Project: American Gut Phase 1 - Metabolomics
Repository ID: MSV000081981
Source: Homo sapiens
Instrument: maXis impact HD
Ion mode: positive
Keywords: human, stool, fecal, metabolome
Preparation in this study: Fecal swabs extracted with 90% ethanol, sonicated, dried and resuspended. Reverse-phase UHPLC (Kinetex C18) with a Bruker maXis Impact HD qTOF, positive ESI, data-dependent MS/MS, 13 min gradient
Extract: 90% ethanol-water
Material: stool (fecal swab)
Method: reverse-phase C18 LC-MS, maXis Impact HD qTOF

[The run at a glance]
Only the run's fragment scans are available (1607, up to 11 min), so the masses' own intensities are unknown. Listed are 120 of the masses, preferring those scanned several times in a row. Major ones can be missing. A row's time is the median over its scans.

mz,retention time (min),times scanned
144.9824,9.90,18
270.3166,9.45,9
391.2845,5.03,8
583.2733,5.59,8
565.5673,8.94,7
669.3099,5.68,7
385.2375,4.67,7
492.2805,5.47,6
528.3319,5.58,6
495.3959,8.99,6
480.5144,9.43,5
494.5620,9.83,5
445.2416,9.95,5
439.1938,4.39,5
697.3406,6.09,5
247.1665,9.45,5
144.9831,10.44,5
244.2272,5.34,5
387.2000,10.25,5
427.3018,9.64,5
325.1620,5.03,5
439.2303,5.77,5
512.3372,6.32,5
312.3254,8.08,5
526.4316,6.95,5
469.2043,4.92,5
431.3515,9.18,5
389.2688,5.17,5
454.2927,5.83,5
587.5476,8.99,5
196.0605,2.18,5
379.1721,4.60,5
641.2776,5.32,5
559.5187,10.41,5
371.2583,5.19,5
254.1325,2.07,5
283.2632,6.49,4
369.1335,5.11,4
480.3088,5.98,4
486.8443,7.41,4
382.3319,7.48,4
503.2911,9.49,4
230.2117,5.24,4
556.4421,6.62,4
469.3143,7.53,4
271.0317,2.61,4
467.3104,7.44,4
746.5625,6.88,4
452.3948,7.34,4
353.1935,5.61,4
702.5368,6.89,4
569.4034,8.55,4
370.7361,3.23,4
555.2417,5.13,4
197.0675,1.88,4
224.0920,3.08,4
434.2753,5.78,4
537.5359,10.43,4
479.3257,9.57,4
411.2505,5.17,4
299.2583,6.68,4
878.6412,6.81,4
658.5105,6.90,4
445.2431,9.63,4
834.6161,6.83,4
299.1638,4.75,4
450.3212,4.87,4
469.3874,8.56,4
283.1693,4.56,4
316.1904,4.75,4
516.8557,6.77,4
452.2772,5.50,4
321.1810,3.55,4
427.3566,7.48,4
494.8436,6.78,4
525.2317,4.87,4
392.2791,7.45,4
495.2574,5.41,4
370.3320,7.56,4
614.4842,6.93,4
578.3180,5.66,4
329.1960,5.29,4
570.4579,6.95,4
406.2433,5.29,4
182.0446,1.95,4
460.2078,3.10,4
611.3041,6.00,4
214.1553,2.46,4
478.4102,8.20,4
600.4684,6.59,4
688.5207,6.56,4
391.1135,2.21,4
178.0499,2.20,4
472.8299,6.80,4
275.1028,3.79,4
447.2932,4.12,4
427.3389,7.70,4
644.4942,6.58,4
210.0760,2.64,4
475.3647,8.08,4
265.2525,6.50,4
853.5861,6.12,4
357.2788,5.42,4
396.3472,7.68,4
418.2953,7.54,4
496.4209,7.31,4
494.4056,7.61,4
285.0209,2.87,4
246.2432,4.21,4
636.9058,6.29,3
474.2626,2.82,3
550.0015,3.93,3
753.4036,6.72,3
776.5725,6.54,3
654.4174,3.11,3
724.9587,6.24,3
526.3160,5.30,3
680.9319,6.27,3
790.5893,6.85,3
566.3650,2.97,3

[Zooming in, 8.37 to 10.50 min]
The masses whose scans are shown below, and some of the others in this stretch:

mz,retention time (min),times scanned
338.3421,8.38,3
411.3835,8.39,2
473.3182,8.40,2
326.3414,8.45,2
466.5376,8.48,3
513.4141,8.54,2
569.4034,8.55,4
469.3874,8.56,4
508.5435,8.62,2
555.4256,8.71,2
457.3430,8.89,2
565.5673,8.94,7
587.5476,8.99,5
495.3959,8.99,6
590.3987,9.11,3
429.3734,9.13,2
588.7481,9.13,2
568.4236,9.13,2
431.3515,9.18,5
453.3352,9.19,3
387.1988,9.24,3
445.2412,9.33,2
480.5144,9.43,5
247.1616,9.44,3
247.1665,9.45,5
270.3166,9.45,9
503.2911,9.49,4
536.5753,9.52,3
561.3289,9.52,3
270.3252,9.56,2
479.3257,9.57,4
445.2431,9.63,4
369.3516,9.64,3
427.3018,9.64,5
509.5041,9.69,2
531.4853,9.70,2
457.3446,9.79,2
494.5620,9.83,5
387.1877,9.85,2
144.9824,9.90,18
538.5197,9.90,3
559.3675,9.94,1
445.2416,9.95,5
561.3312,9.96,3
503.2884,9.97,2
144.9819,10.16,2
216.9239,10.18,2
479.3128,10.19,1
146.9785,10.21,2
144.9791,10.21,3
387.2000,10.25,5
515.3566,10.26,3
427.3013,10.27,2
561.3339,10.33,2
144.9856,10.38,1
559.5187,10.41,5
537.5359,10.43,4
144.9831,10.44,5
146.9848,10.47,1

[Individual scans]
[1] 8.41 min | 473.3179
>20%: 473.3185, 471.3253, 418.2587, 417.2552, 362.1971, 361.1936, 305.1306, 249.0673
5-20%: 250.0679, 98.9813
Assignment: C29H46O3P+; most likely C29H45O3P as [M+H]+. No structure assigned. Class: Benzene and substituted derivatives.
Ranked candidates for C29H45O3P [M+H]+: CC(C)(C)c1ccc(OP(C)(=O)Oc2ccc(C(C)(C)C)cc2C(C)(C)C)c(C(C)(C)C)c1, p=0.25 | bis(2,4-ditert-butylphenyl) methyl phosphite, COP(Oc1ccc(C(C)(C)C)cc1C(C)(C)C)Oc1ccc(C(C)(C)C)cc1C(C)(C)C, p=0.14 | Cc1cc(C(C)(C)C)c(OP(O)Oc2ccc(C(C)(C)C)cc2C(C)(C)C)c(C(C)(C)C)c1, p=0.11 | something else, p=0.50
Peaks: 249.0673 C13H14O3P+ | 305.1306 C17H22O3P+ (loss of C12H24) | 361.1936 C21H30O3P+ (loss of C8H16) | 417.2552 C25H38O3P+ (loss of C4H8) | 473.3185 C29H46O3P+ (precursor)

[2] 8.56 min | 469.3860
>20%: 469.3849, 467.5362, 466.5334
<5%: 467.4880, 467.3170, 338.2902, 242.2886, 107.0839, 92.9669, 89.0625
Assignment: Composition C26H54NaO5+; not identified further. Another ion of the same compound would help confirm this. Some main peaks are unassigned, so the spectrum may be mixed.

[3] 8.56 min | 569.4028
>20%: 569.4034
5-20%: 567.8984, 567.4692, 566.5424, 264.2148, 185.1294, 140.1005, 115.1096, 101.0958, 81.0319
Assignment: Ion formula probably C30H58NaO8+. A better scan would help confirm this.

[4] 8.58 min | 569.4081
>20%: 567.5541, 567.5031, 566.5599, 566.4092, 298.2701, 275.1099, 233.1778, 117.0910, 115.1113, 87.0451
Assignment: Low-mass fragments fit 117.0910 C6H13O2+.

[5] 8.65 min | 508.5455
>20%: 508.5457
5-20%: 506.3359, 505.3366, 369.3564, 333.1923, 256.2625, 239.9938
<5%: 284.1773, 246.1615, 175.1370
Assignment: Ion formula probably C34H70NO+.

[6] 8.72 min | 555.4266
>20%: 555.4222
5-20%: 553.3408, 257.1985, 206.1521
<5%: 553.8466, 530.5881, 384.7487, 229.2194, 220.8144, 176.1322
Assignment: No confident match or formula.

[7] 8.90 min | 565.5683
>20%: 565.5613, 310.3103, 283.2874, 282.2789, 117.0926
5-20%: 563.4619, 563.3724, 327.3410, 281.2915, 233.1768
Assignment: Formula candidates: C36H73N2O2+, score 0.13.

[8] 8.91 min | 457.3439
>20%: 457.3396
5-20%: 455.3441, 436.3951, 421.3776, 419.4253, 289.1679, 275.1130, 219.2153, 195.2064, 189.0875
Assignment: Ion formula probably C28H45N2O3+. A better scan would help confirm this.

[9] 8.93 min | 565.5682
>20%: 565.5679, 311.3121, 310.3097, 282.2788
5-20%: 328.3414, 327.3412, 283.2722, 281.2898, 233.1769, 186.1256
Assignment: Ion formula probably C36H73N2O2+.
Ranked candidates for C36H72N2O2 [M+H]+: N-[2-(hexadecanoylamino)ethyl]octadecanamide, CCCCCCCCCCCCCCCCCC(=O)NCCNC(=O)CCCCCCCCCCCCCCC, p=0.21 | N-[4-(hexadecanoylamino)butyl]hexadecanamide, CCCCCCCCCCCCCCCC(=O)NCCCCNC(=O)CCCCCCCCCCCCCCC, p=0.15 | something else, p=0.64
Peaks: 282.2788 C18H36NO+ | 283.2722 C17H35N2O+ | 310.3097 C20H40NO+ | 565.5679 C36H73N2O2+ (precursor)

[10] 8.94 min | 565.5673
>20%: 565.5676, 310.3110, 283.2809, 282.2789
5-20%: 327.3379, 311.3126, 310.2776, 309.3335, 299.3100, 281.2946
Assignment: Likely N-[2-(hexadecanoylamino)ethyl]octadecanamide, CCCCCCCCCCCCCCCCCC(=O)NCCNC(=O)CCCCCCCCCCCCCCC or a close isomer (C36H72N2O2, [M+H]+). Class: Fatty Acyls. A better scan would help confirm this.
Peaks: 281.2946 C18H37N2+ | 282.2789 C18H36NO+ | 310.3110 C20H40NO+ | 327.3379 C20H43N2O+ | 565.5676 C36H73N2O2+ (precursor)

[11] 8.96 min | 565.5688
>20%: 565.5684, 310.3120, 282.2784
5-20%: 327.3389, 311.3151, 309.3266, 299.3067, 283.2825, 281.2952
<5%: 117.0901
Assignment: Composition C36H73N2O2+; not identified further. A better scan would help confirm this.

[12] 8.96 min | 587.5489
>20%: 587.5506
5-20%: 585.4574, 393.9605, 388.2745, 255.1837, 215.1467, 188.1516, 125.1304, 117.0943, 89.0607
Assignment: Comes out with scan 10, and the two masses fit one molecule, C36H72N2O2, as [M+H]+ there and [M+Na]+ here. So this ion is probably C36H72N2NaO2+.

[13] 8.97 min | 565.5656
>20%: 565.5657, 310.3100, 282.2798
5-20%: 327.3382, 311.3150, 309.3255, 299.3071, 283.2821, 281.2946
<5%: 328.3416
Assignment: Likely N-[2-(hexadecanoylamino)ethyl]octadecanamide, CCCCCCCCCCCCCCCCCC(=O)NCCNC(=O)CCCCCCCCCCCCCCC or a close isomer (C36H72N2O2, [M+H]+).
Peaks: 281.2946 C18H37N2+ | 282.2798 C18H36NO+ | 309.3255 C20H41N2+ | 310.3100 C20H40NO+ | 327.3382 C20H43N2O+ | 565.5657 C36H73N2O2+ (precursor)

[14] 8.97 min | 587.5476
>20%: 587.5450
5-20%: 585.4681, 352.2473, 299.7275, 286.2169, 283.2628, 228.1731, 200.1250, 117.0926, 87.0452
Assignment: Appears at about the same time as scan 10, and together they fit one molecule, C36H72N2O2, as [M+H]+ there and [M+Na]+ here. The ion is then C36H72N2NaO2+.

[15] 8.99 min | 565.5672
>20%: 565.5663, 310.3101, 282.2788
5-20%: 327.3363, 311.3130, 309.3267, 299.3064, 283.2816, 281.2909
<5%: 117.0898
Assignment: Likely N-[2-(hexadecanoylamino)ethyl]octadecanamide, CCCCCCCCCCCCCCCCCC(=O)NCCNC(=O)CCCCCCCCCCCCCCC or a close isomer (C36H72N2O2, [M+H]+). Class: Fatty Acyls.
Peaks: 117.0898 C6H13O2+ | 282.2788 C18H36NO+ | 299.3064 C18H39N2O+ | 309.3267 C20H41N2+ | 310.3101 C20H40NO+ | 327.3363 C20H43N2O+ | 565.5663 C36H73N2O2+ (precursor)

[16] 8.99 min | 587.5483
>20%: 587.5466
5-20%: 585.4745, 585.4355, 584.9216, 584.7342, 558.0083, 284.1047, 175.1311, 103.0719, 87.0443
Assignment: Appears at about the same time as scan 10, and the two masses fit one molecule, C36H72N2O2, as [M+H]+ there and [M+Na]+ here. That would make the ion C36H72N2NaO2+.

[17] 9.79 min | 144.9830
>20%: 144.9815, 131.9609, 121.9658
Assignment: Ion formula probably C5H2N2NaS+. A better scan would help confirm this. Some main peaks are unassigned, so the spectrum may be mixed.

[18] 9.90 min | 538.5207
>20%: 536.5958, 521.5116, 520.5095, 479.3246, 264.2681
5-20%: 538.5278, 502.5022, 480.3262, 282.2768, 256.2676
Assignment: Lipid: Cer 18:1;O2/16:0 (C34H67NO3, [M+H]+).
Peaks: 264.2681 C18H34N+ | 520.5095 C34H66NO2+ (loss of H2O)

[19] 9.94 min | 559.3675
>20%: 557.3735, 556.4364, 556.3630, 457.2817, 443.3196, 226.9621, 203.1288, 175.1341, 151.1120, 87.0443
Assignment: Low-mass fragments fit 151.1120 C10H15O+, 87.0443 C4H7O2+.

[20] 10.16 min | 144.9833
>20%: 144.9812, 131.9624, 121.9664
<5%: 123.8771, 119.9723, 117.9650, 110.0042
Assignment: Reads as inorganic or metal-containing ion.

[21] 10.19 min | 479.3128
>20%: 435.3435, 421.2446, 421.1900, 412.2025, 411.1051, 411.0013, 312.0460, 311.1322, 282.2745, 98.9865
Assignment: Ion formula probably C24H48O7P+. A better scan would help confirm this.

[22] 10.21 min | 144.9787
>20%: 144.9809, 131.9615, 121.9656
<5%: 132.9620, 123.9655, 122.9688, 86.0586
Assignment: Reads as inorganic or metal-containing ion.

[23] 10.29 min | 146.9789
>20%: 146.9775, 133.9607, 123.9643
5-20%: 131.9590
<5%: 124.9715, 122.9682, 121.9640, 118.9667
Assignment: Reads as inorganic or metal-containing ion.

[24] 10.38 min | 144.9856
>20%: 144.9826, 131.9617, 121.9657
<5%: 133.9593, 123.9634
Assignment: Ion formula probably C5H2N2NaS+. Some main peaks are unassigned, so the spectrum may be mixed.

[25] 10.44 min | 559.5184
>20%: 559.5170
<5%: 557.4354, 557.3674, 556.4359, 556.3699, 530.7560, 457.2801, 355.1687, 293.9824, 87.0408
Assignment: Composition C34H68N2NaO2+; not identified further. Another ion of the same compound would help confirm this.

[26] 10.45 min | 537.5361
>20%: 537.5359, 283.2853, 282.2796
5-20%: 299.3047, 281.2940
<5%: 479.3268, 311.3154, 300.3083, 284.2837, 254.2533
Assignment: [M+H]+ of C34H68N2O2; a weak lead is N-[2-(hexadecanoylamino)ethyl]hexadecanamide, CCCCCCCCCCCCCCCC(=O)NCCNC(=O)CCCCCCCCCCCCCCC or something close to it. Class: Fatty Acyls.
Peaks: 281.2940 C18H37N2+ | 282.2796 C18H36NO+ | 299.3047 C18H39N2O+ | 537.5359 C34H69N2O2+ (precursor)

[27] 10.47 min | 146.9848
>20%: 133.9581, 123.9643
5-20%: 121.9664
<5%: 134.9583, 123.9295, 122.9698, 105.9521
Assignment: Reads as inorganic or metal-containing ion.

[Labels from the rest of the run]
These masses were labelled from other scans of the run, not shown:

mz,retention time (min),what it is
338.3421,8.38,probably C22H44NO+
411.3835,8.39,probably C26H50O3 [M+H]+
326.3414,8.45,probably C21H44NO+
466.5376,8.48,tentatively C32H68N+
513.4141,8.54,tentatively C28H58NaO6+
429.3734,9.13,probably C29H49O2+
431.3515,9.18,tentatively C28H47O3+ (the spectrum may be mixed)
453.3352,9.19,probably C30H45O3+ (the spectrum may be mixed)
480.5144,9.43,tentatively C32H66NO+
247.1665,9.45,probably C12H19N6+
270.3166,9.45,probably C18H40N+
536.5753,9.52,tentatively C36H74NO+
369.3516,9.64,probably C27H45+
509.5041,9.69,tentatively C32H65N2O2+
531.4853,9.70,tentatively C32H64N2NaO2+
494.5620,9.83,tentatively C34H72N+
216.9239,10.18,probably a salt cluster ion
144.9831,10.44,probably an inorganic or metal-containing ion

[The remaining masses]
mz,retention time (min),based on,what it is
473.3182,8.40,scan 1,probably C29H45O3P [M+H]+
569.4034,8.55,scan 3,tentatively C30H58NaO8+
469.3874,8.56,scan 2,probably C26H54NaO5+ (the spectrum may be mixed)
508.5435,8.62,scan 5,tentatively C34H70NO+
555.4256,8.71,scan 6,unknown
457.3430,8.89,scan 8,tentatively C28H45N2O3+
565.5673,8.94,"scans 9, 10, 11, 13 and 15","likely N-[2-(hexadecanoylamino)ethyl]octadecanamide or an isomer, C36H72N2O2 [M+H]+, usually a lab contaminant"
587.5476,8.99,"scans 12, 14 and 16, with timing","probably [M+Na]+ of the molecule that gives 565.5673 (likely N-[2-(hexadecanoylamino)ethyl]octadecanamide or an isomer), usually a lab contaminant"
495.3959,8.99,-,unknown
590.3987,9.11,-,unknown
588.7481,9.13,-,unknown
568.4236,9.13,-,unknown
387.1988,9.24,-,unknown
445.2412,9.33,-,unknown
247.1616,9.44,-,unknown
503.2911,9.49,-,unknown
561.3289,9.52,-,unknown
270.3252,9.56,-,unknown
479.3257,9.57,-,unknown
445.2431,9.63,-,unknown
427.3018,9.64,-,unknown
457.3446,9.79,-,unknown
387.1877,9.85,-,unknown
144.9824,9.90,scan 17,tentatively C5H2N2NaS+ (the spectrum may be mixed)
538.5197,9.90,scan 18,"Cer 18:1;O2/16:0, C34H67NO3 [M+H]+"
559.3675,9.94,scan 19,unknown
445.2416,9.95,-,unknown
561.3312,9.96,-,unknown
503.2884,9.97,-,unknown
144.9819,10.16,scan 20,probably an inorganic or metal-containing ion
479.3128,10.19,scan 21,tentatively C24H48O7P+
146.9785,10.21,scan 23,probably an inorganic or metal-containing ion
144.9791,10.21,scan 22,probably an inorganic or metal-containing ion
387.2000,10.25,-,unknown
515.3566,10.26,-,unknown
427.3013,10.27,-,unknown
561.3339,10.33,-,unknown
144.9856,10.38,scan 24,tentatively C5H2N2NaS+ (the spectrum may be mixed)
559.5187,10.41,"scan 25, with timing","probably [M+Na]+ of the molecule that gives 537.5359 (tentatively N-[2-(hexadecanoylamino)ethyl]hexadecanamide or an isomer), usually a lab contaminant"
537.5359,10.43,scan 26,"tentatively N-[2-(hexadecanoylamino)ethyl]hexadecanamide or an isomer, C34H68N2O2 [M+H]+, usually a lab contaminant"
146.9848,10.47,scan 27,probably an inorganic or metal-containing ion

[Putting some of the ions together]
- At 8.94 min, 2 masses probably come from one molecule, likely N-[2-(hexadecanoylamino)ethyl]octadecanamide or an isomer (C36H72N2O2), usually a lab contaminant: 565.5673 [M+H]+ and 587.5476 [M+Na]+.
- At 10.43 min, 2 masses probably come from one molecule, tentatively N-[2-(hexadecanoylamino)ethyl]hexadecanamide or an isomer (C34H68N2O2), usually a lab contaminant: 537.5359 [M+H]+ and 559.5187 [M+Na]+.